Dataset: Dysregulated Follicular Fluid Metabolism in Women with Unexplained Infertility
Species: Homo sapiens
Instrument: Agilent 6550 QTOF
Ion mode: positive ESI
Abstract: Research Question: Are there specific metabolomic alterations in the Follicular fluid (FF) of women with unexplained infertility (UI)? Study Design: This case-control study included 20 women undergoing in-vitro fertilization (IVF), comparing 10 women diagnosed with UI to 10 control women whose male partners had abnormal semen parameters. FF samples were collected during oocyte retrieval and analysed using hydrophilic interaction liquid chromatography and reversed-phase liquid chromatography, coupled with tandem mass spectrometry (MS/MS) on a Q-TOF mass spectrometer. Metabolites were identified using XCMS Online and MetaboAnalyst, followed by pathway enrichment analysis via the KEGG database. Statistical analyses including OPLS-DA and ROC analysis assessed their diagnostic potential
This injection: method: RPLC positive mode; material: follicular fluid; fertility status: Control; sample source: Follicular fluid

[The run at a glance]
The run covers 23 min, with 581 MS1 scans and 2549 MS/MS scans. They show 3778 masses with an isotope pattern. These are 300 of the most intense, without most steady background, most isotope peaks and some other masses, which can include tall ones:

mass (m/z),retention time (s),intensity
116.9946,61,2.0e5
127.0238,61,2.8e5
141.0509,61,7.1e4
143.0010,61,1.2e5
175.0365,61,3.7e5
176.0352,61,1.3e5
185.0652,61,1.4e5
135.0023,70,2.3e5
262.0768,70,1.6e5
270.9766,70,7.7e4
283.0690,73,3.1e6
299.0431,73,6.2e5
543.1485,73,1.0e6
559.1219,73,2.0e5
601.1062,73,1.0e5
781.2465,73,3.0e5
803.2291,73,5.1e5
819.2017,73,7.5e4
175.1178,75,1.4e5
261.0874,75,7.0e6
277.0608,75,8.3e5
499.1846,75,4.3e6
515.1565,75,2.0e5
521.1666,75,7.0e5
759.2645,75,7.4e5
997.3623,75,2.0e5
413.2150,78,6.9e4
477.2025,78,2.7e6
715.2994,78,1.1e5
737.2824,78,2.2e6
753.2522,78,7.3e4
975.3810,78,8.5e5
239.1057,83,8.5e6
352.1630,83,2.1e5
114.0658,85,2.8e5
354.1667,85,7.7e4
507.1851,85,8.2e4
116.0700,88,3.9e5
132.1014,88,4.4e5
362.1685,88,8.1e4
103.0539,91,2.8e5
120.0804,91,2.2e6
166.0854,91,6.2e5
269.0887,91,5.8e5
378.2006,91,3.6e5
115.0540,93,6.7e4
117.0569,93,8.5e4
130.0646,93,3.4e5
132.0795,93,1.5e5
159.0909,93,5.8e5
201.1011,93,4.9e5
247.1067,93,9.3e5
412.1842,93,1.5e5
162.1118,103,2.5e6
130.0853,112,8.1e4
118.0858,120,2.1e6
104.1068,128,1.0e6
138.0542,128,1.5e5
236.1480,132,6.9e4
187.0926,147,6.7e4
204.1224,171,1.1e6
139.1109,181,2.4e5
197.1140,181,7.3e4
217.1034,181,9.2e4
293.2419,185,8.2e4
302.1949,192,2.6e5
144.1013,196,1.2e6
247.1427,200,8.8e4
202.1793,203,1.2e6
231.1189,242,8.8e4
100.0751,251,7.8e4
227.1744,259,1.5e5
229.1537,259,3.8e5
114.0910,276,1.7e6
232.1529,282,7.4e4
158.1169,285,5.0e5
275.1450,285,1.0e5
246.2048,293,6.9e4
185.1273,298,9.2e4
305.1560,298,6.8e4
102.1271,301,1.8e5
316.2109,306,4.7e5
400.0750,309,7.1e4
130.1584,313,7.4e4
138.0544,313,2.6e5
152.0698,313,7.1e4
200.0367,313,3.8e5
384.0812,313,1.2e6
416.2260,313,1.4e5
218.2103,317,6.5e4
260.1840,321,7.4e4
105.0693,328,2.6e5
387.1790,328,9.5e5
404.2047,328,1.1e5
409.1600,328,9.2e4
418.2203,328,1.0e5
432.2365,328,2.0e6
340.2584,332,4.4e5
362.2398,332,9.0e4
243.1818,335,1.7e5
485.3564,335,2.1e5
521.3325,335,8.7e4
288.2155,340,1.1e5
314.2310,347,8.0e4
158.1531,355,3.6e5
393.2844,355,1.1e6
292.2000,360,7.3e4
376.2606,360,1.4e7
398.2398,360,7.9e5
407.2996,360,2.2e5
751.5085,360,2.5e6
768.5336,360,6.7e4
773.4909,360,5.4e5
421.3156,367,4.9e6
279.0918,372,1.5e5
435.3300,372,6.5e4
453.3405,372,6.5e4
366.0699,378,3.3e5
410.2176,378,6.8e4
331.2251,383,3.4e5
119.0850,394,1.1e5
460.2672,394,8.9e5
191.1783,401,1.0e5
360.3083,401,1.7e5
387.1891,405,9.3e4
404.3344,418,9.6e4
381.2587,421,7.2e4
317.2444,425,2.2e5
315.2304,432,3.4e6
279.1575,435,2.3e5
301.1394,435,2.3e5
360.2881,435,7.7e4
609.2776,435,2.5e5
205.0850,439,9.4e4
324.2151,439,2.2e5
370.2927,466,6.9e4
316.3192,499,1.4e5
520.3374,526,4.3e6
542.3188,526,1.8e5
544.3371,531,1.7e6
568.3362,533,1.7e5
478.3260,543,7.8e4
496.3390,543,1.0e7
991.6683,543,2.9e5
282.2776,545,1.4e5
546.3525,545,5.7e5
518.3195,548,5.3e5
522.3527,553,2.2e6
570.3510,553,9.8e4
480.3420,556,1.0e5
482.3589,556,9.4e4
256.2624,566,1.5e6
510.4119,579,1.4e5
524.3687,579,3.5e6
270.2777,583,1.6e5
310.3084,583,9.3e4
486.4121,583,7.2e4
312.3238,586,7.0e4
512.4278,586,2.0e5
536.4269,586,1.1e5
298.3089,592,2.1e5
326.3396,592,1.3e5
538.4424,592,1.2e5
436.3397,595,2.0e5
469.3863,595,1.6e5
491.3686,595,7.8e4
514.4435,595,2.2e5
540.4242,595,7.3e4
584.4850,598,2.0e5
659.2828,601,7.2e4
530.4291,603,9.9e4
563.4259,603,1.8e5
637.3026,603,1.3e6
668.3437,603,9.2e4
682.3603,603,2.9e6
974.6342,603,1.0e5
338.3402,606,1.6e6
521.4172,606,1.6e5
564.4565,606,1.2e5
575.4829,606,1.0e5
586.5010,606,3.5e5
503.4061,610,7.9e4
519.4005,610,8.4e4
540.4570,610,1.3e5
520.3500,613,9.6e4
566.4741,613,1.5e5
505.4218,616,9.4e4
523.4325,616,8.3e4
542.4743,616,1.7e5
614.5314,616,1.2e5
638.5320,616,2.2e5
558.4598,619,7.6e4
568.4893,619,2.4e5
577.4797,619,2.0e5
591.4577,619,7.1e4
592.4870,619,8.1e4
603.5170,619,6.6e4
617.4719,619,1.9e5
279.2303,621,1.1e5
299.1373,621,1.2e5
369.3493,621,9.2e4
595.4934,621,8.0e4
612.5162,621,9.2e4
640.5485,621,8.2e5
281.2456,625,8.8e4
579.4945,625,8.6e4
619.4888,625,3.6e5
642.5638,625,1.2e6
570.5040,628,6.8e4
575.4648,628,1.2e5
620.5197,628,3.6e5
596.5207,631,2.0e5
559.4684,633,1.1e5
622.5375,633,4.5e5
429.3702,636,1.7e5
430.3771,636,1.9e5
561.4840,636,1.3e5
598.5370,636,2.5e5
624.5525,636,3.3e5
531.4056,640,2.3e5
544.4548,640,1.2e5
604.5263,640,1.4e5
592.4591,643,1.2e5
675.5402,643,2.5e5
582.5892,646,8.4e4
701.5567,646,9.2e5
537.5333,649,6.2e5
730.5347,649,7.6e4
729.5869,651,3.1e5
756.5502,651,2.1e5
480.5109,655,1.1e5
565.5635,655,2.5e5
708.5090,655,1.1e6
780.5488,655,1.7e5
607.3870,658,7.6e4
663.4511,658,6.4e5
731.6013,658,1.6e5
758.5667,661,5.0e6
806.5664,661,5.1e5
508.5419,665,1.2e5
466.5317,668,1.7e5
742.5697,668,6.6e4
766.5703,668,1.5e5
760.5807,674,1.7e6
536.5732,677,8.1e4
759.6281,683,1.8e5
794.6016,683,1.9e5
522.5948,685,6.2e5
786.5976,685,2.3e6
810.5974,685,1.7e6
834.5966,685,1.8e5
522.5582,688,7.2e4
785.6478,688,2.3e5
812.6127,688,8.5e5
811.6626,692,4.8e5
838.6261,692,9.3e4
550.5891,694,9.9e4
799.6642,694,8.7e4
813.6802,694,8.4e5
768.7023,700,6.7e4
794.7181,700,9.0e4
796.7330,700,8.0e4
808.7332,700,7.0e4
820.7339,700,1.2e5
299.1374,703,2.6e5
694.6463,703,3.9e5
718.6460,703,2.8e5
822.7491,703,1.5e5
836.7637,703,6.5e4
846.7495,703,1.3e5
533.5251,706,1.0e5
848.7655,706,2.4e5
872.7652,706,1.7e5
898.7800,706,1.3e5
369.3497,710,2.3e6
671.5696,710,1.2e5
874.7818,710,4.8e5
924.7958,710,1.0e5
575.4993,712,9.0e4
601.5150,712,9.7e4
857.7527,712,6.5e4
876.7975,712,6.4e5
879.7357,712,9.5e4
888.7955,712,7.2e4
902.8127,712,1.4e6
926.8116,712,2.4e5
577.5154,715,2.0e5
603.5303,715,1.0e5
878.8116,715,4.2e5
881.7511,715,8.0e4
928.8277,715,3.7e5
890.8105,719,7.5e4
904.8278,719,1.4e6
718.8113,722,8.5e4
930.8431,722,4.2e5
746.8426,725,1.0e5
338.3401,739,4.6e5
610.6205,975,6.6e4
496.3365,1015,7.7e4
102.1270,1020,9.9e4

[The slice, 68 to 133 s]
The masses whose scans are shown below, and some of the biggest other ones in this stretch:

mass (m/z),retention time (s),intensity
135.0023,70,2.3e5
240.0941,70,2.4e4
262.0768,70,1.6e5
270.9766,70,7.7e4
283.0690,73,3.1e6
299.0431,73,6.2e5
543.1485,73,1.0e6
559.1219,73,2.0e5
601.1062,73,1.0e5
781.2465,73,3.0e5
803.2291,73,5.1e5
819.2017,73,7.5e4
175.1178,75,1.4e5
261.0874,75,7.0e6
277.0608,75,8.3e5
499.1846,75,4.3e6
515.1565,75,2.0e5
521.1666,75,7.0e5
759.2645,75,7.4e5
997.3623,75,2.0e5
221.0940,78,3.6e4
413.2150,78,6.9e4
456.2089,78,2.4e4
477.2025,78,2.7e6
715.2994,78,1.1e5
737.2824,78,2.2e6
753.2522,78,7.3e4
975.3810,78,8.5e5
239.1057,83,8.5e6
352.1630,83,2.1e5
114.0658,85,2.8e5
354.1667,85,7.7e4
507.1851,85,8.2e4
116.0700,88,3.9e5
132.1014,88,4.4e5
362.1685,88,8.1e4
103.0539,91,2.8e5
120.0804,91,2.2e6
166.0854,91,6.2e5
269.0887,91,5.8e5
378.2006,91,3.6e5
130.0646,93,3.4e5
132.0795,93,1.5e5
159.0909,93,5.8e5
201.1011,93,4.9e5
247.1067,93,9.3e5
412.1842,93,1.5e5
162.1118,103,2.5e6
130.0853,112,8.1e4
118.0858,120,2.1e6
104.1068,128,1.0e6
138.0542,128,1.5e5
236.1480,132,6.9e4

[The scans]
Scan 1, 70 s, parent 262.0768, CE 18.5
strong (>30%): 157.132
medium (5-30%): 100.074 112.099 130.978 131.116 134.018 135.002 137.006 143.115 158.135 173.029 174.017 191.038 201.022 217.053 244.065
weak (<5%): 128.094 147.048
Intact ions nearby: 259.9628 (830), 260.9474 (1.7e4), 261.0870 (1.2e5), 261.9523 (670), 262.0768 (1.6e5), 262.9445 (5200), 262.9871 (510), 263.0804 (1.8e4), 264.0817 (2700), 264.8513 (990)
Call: Mass differences fit H2O to 244.065.

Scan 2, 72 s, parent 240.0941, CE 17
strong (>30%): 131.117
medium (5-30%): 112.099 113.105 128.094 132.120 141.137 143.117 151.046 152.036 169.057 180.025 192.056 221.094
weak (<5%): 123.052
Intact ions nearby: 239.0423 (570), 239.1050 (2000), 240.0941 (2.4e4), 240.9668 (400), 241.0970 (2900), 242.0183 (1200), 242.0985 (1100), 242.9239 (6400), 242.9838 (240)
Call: Ion formula probably C13H17ClNO+. What was isolated is the M+2 isotope of that ion.

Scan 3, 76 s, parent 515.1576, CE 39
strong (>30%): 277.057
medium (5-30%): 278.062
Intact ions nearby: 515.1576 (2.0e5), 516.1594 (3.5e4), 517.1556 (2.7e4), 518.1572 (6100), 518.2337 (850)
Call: Composition C16H36KN4O8S2+; not identified further. Another ion of the same compound would help confirm this. (p = 0.97).
Peaks:
277.057: C8H13N4O5S+

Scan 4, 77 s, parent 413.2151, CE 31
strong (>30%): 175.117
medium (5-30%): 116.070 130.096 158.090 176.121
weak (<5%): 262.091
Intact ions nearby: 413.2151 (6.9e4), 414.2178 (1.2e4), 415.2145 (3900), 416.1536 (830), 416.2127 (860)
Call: By mass alone: 130.096 C5H12N3O+, 116.070 C5H10NO2+.

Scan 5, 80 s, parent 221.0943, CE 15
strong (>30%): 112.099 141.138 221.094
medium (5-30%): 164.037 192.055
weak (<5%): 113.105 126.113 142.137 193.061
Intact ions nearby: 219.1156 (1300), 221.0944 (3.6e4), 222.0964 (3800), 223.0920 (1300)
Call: Ion formula probably C8H17N2O3S+. (p = 0.83).
Ranked candidates:
4-(2-Hydroxyethyl)-1-piperazineethanesulfonic acid, O=S(=O)(O)CCN1CCN(CCO)CC1 as [M+H-H2O]+ (9%)
C=CN1CCN(CCS(=O)(=O)O)CC1 as [M+H]+ (in silico) (3%)
something else (88%)
Peaks:
141.138: C8H17N2+ (SO3 lost)
164.037: C5H10NO3S+ (C3H7N lost)
221.094: C8H17N2O3S+ (precursor)

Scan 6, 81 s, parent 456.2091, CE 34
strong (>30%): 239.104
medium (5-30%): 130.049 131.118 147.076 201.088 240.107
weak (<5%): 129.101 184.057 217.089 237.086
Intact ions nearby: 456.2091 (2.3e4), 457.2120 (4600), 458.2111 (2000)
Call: By mass alone: 147.076 C5H11N2O3+, 130.049 C5H8NO3+.

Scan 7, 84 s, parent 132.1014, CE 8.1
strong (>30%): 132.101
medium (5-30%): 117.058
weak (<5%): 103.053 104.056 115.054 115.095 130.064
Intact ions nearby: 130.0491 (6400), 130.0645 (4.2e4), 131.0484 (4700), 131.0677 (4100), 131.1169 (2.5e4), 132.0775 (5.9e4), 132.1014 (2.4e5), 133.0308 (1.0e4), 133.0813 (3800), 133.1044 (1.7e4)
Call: Composition C6H14NO2+; not identified further. This scan alone may not settle the call.

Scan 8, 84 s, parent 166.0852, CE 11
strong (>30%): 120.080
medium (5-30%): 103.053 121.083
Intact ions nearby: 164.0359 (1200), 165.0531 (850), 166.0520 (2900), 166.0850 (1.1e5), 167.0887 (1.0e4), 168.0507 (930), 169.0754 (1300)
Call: [M+H]+ of C9H11NO2: Phenylalanine, NC(Cc1ccccc1)C(=O)O. (p = 0.93). Class: Carboxylic acids and derivatives.
Ranked candidates for C9H11NO2 [M+H]+:
Phenylalanine, NC(Cc1ccccc1)C(=O)O (93%)
something else (7%)
Peaks:
103.053: C8H7+ (CH5NO2 lost)
120.080: C8H10N+ phenylalanine immonium

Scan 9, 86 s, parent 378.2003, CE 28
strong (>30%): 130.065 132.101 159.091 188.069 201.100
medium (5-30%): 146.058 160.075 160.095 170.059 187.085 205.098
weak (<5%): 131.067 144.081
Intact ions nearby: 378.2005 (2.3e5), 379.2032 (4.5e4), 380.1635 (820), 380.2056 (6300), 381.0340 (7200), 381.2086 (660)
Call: Ranked ion formulas (unconfirmed): C19H28N3O5+, score 0.61. Top candidate: [M+H]+ of C19H27N3O5. Under C19H28N3O5+: peaks explained: 201.100 C12H13N2O+, 188.069 C11H10NO2+, 187.085 C11H11N2O+, 170.059 C11H8NO+, 160.075 C10H10NO+, 159.091 C10H11N2+, 146.058 C9H8NO+, 132.101 C6H14NO2+, 130.065 C9H8N+.

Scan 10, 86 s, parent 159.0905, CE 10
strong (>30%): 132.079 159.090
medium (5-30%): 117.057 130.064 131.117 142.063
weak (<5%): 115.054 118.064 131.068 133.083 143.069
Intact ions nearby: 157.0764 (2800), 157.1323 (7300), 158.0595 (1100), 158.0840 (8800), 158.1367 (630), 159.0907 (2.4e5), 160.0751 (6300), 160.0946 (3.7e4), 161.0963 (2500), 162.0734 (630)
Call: Ion C10H11N2+, likely [M+H]+ of C10H10N2; structure open. (p = 0.92). Class: Indoles and derivatives.
Ranked candidates for C10H10N2 [M+H]+:
1,2,3,4-tetrahydropyrrolo[2,3-b]indole, c1ccc2c3c([nH]c2c1)NCC3 (11%)
3-(aziridin-2-yl)-1H-indole, c1ccc2c(C3CN3)c[nH]c2c1 (10%)
2-(1H-indol-3-yl)ethanimine, N=CCc1c[nH]c2ccccc12 (6%)
something else (73%)
Peaks:
115.054: C9H7+ (CH4N2 lost)
117.057: C8H7N+•
118.064: C8H8N+ (C2H3N lost)
130.064: C9H8N+ (CH3N lost)
132.079: C9H10N+ (HCN lost)
142.063: C10H8N+ (NH3 lost)
159.090: C10H11N2+ (precursor)

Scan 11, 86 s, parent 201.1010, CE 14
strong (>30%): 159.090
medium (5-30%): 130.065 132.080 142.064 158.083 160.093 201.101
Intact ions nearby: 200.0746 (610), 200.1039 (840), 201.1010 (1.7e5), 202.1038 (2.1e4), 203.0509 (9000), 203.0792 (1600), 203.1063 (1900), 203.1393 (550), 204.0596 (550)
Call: Composition C12H13N2O+; not identified further. May be an in-source fragment. (p = 0.99).
Peaks:
130.065: C9H8N+ (C3H5NO lost)
132.080: C9H10N+ (C3H3NO lost)
142.064: C10H8N+ (C2H5NO lost)
159.090: C10H11N2+ (C2H2O lost)
201.101: C12H13N2O+ (precursor)

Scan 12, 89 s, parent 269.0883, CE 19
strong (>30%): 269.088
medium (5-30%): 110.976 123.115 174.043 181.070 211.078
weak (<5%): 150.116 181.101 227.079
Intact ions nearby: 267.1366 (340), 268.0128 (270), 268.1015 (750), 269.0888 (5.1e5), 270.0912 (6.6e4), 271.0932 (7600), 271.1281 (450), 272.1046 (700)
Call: Ion formula probably C13H14N2NaO3+. This scan alone may not settle the call.

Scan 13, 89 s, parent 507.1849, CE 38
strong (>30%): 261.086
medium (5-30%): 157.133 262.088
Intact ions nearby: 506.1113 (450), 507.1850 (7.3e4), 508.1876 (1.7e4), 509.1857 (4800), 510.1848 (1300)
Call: By mass alone: 157.133 C8H17N2O+. Ranked ion formulas (unconfirmed): C18H33N6O7P2+, score 0.47.

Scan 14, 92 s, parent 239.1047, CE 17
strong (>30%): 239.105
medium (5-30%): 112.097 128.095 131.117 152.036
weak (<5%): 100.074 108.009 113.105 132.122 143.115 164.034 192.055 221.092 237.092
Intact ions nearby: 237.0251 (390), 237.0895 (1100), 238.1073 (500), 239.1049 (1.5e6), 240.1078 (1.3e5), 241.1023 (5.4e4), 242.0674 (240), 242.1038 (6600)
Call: Likely 4-(2-Hydroxyethyl)-1-piperazineethanesulfonic acid, O=S(=O)(O)CCN1CCN(CCO)CC1 (C8H18N2O4S, [M+H]+). This scan alone may not settle the call. (p = 0.79).
Ranked candidates for C8H18N2O4S [M+H]+:
4-(2-Hydroxyethyl)-1-piperazineethanesulfonic acid, O=S(=O)(O)CCN1CCN(CCO)CC1 (79%)
something else (21%)
Peaks:
131.117: C6H15N2O+ from *N1CCN(CCO)CC1
152.036: C4H10NO3S+ (C4H9NO lost)
239.105: C8H19N2O4S+ (precursor)

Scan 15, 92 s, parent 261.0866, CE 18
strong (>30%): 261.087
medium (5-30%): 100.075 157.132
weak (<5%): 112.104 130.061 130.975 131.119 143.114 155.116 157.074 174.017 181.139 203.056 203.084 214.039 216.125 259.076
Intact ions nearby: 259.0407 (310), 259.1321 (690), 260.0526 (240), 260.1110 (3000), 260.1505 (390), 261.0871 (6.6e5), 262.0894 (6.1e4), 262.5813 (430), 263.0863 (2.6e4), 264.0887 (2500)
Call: Likely 4-(2-Hydroxyethyl)-1-piperazineethanesulfonic acid, O=S(=O)(O)CCN1CCN(CCO)CC1 (C8H18N2O4S, [M+Na]+). (p = 0.75). Class: Diazinanes. Another ion of the same compound would help confirm this.
Peaks:
100.075: C5H10NO+
130.975: C2H4NaO3S+
155.116: C8H15N2O+
157.132: C8H17N2O+ from *CCN1CCN(CCO)CC1
261.087: C8H18N2NaO4S+ (precursor)

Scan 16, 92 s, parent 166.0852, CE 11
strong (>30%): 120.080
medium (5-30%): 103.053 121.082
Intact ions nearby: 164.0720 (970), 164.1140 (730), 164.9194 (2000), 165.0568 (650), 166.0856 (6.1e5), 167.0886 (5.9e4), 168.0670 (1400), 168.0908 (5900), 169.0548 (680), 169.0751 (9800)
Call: Ion C9H12NO2+, likely [M+H]+ of C9H11NO2; structure open. (p = 0.78).
Ranked candidates for C9H11NO2 [M+H]+:
Phenylalanine, NC(Cc1ccccc1)C(=O)O (36%)
something else (64%)
Peaks:
103.053: C8H7+ (CH5NO2 lost)
120.080: C8H10N+ (CH2O2 lost)

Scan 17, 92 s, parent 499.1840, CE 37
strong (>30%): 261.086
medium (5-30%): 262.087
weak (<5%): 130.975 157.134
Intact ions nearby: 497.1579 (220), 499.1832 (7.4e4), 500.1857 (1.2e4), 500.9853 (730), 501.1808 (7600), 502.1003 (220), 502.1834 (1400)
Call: Comes out with scan 15, and together they fit one molecule, C8H18N2O4S, as [M+Na]+ there and [2M+Na]+ here. The ion is then C16H36N4NaO8S2+.
Peaks:
130.975: C2H4NaO3S+

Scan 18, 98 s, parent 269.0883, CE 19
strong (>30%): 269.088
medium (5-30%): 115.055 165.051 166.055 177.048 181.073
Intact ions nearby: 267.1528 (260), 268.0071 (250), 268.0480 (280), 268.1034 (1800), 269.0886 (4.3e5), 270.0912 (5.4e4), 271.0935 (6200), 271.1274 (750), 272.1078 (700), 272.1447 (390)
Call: Ion formula probably C13H14N2NaO3+. This scan alone may not settle the call.

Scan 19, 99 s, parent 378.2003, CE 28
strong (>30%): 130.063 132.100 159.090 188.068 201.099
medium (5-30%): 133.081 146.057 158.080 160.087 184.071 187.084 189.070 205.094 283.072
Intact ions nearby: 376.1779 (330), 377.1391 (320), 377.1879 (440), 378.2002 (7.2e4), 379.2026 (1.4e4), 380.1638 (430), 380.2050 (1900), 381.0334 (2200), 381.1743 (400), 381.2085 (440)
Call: By mass alone: 159.090 C10H11N2+, 158.080 C7H12NO3+.

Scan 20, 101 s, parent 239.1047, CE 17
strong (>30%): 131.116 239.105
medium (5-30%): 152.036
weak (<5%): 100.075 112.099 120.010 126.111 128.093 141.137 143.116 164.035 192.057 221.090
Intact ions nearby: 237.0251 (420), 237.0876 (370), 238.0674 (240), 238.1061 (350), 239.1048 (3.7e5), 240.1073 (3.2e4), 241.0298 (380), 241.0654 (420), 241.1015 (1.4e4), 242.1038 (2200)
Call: [M+H]+ of C8H18N2O4S; probably 4-(2-Hydroxyethyl)-1-piperazineethanesulfonic acid, O=S(=O)(O)CCN1CCN(CCO)CC1 or a near isomer. (p = 0.71). Class: Diazinanes.
Ranked candidates for C8H18N2O4S [M+H]+:
4-(2-Hydroxyethyl)-1-piperazineethanesulfonic acid, O=S(=O)(O)CCN1CCN(CCO)CC1 (40%)
something else (60%)
Peaks:
100.075: C5H10NO+
120.010: C3H6NO2S+
131.116: C6H15N2O+
141.137: C8H17N2+ (H2O4S lost)
143.116: C7H15N2O+ (CH4O3S lost)
152.036: C4H10NO3S+ (C4H9NO lost)
239.105: C8H19N2O4S+ (precursor)

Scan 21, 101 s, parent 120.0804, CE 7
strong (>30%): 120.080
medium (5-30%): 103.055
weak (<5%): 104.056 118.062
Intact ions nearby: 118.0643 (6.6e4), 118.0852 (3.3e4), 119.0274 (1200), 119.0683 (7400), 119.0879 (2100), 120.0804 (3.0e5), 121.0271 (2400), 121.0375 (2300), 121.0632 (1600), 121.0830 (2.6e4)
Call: Composition C8H10N+; not identified further. May be an in-source fragment.

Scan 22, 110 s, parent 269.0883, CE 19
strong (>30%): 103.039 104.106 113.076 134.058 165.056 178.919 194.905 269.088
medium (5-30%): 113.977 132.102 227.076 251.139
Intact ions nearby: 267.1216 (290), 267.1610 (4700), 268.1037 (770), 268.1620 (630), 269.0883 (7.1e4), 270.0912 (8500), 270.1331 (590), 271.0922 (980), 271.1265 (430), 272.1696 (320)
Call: Composition C13H14N2NaO3+; not identified further. Another ion of the same compound would help confirm this.

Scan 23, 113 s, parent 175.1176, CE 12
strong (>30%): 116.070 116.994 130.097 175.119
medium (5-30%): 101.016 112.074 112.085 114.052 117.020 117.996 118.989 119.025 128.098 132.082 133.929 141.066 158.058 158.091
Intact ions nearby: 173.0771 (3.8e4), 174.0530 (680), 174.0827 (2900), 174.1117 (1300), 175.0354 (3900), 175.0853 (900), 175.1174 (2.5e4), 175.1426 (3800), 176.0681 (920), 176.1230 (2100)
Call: Tentatively Arginine, NC(N)=NCCCC(N)C(=O)O or a related isomer (C6H14N4O2, [M+H]+). (p = 0.61). Class: Carboxylic acids and derivatives.
Ranked candidates for C6H14N4O2 [M+H]+:
Arginine, NC(N)=NCCCC(N)C(=O)O (22%)
something else (78%)
Peaks:
112.085: C5H10N3+ (CH5NO2 lost)
116.070: C5H10NO2+ (CH5N3 lost)
130.097: C5H12N3O+ (CH3NO lost)
158.091: C6H12N3O2+ (NH3 lost)
175.119: C6H15N4O2+ (precursor)

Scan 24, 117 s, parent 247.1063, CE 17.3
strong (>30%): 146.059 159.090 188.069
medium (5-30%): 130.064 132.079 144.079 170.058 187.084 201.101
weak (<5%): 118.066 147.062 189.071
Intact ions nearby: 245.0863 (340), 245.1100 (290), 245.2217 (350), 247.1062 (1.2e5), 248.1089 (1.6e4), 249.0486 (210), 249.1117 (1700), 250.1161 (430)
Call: C13H14N2O3, seen as [M+H]+. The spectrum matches N-Acetyltryptophan, CC(=O)NC(Cc1c[nH]c2ccccc12)C(=O)O (MSI level 2). Compound class: Organic acids and derivatives > Carboxylic acids and derivatives.
Peaks:
130.064: C9H8N+ indolylmethyl (quinolinium)
132.079: C9H10N+ from *Cc1c[nH]c2ccccc12
144.079: C10H10N+
146.059: C9H8NO+
159.090: C10H11N2+ tryptophan immonium
170.058: C11H8NO+ (C2H7NO2 lost)
187.084: C11H11N2O+ (C2H4O2 lost)
188.069: C11H10NO2+ from *C(Cc1c[nH]c2ccccc12)C(=O)O
201.101: C12H13N2O+ (CH2O2 lost)

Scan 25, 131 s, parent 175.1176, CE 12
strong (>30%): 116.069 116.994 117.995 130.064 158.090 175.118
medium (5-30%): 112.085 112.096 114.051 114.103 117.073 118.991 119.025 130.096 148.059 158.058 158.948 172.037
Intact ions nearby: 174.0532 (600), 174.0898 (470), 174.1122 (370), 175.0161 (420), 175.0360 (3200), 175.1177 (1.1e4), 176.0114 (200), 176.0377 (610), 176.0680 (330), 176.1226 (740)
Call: Mass differences fit NH3 to 158.090, CH3NO to 130.096.

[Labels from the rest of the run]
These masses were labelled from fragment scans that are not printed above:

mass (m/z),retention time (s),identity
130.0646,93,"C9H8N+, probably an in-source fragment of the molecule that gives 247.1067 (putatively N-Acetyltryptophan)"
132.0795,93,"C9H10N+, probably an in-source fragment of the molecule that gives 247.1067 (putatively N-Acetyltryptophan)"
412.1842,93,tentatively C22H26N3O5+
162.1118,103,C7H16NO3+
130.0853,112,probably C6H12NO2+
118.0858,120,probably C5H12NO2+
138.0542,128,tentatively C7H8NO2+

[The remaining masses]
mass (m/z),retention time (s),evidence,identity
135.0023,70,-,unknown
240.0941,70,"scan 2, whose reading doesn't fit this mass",unknown
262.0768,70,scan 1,unknown
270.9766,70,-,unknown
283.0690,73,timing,"probably [M+2Na-H]+ of the molecule that gives 261.0874 (C8H18N2O4S), usually a lab contaminant"
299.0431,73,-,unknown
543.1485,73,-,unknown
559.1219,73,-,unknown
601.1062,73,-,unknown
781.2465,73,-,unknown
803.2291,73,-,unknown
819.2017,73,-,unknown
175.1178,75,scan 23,"tentatively Arginine or an isomer, C6H14N4O2 [M+H]+"
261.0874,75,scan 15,"likely 4-(2-Hydroxyethyl)-1-piperazineethanesulfonic acid, C8H18N2O4S [M+Na]+, usually a lab contaminant"
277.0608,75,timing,"probably [M+K]+ of the molecule that gives 261.0874 (C8H18N2O4S), usually a lab contaminant"
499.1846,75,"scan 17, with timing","probably [2M+Na]+ of the molecule that gives 261.0874 (C8H18N2O4S), usually a lab contaminant"
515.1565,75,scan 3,probably C16H36KN4O8S2+
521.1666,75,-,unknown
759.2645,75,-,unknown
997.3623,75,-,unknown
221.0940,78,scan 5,tentatively C8H17N2O3S+
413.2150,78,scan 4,unknown
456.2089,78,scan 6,unknown
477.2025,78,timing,"probably [2M+H]+ of the molecule that gives 239.1057 (C8H18N2O4S), usually a lab contaminant"
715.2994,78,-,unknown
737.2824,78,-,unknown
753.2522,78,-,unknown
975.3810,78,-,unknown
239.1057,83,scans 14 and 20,"likely 4-(2-Hydroxyethyl)-1-piperazineethanesulfonic acid, C8H18N2O4S [M+H]+, usually a lab contaminant"
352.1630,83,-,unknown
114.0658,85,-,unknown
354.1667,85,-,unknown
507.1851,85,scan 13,unknown
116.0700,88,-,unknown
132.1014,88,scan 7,probably C6H14NO2+
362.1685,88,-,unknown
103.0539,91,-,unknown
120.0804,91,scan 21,probably C8H10N+
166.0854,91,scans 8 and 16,"Phenylalanine, C9H11NO2 [M+H]+"
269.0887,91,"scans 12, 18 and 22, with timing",probably [M+Na]+ of the molecule that gives 247.1067 (putatively N-Acetyltryptophan)
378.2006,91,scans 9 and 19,unknown
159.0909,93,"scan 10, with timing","C10H11N2+, probably an in-source fragment of the molecule that gives 247.1067 (putatively N-Acetyltryptophan)"
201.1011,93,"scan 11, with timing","C12H13N2O+, probably an in-source fragment of the molecule that gives 247.1067 (putatively N-Acetyltryptophan)"
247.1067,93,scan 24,"putatively N-Acetyltryptophan, C13H14N2O3 [M+H]+"
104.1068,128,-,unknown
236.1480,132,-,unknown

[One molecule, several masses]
- At 75 s, 4 masses probably come from one molecule, likely 4-(2-Hydroxyethyl)-1-piperazineethanesulfonic acid (C8H18N2O4S), usually a lab contaminant: 261.0874 [M+Na]+, 277.0608 [M+K]+, 283.0690 [M+2Na-H]+ and 499.1846 [2M+Na]+.
- At 83 s, 2 masses probably come from one molecule, likely 4-(2-Hydroxyethyl)-1-piperazineethanesulfonic acid (C8H18N2O4S), usually a lab contaminant: 239.1057 [M+H]+ and 477.2025 [2M+H]+.
- At 93 s, 6 masses probably come from one molecule, putatively N-Acetyltryptophan (C13H14N2O3): 247.1067 [M+H]+, 269.0887 [M+Na]+, 130.0646 fragment, 132.0795 fragment, 159.0909 fragment and 201.1011 fragment.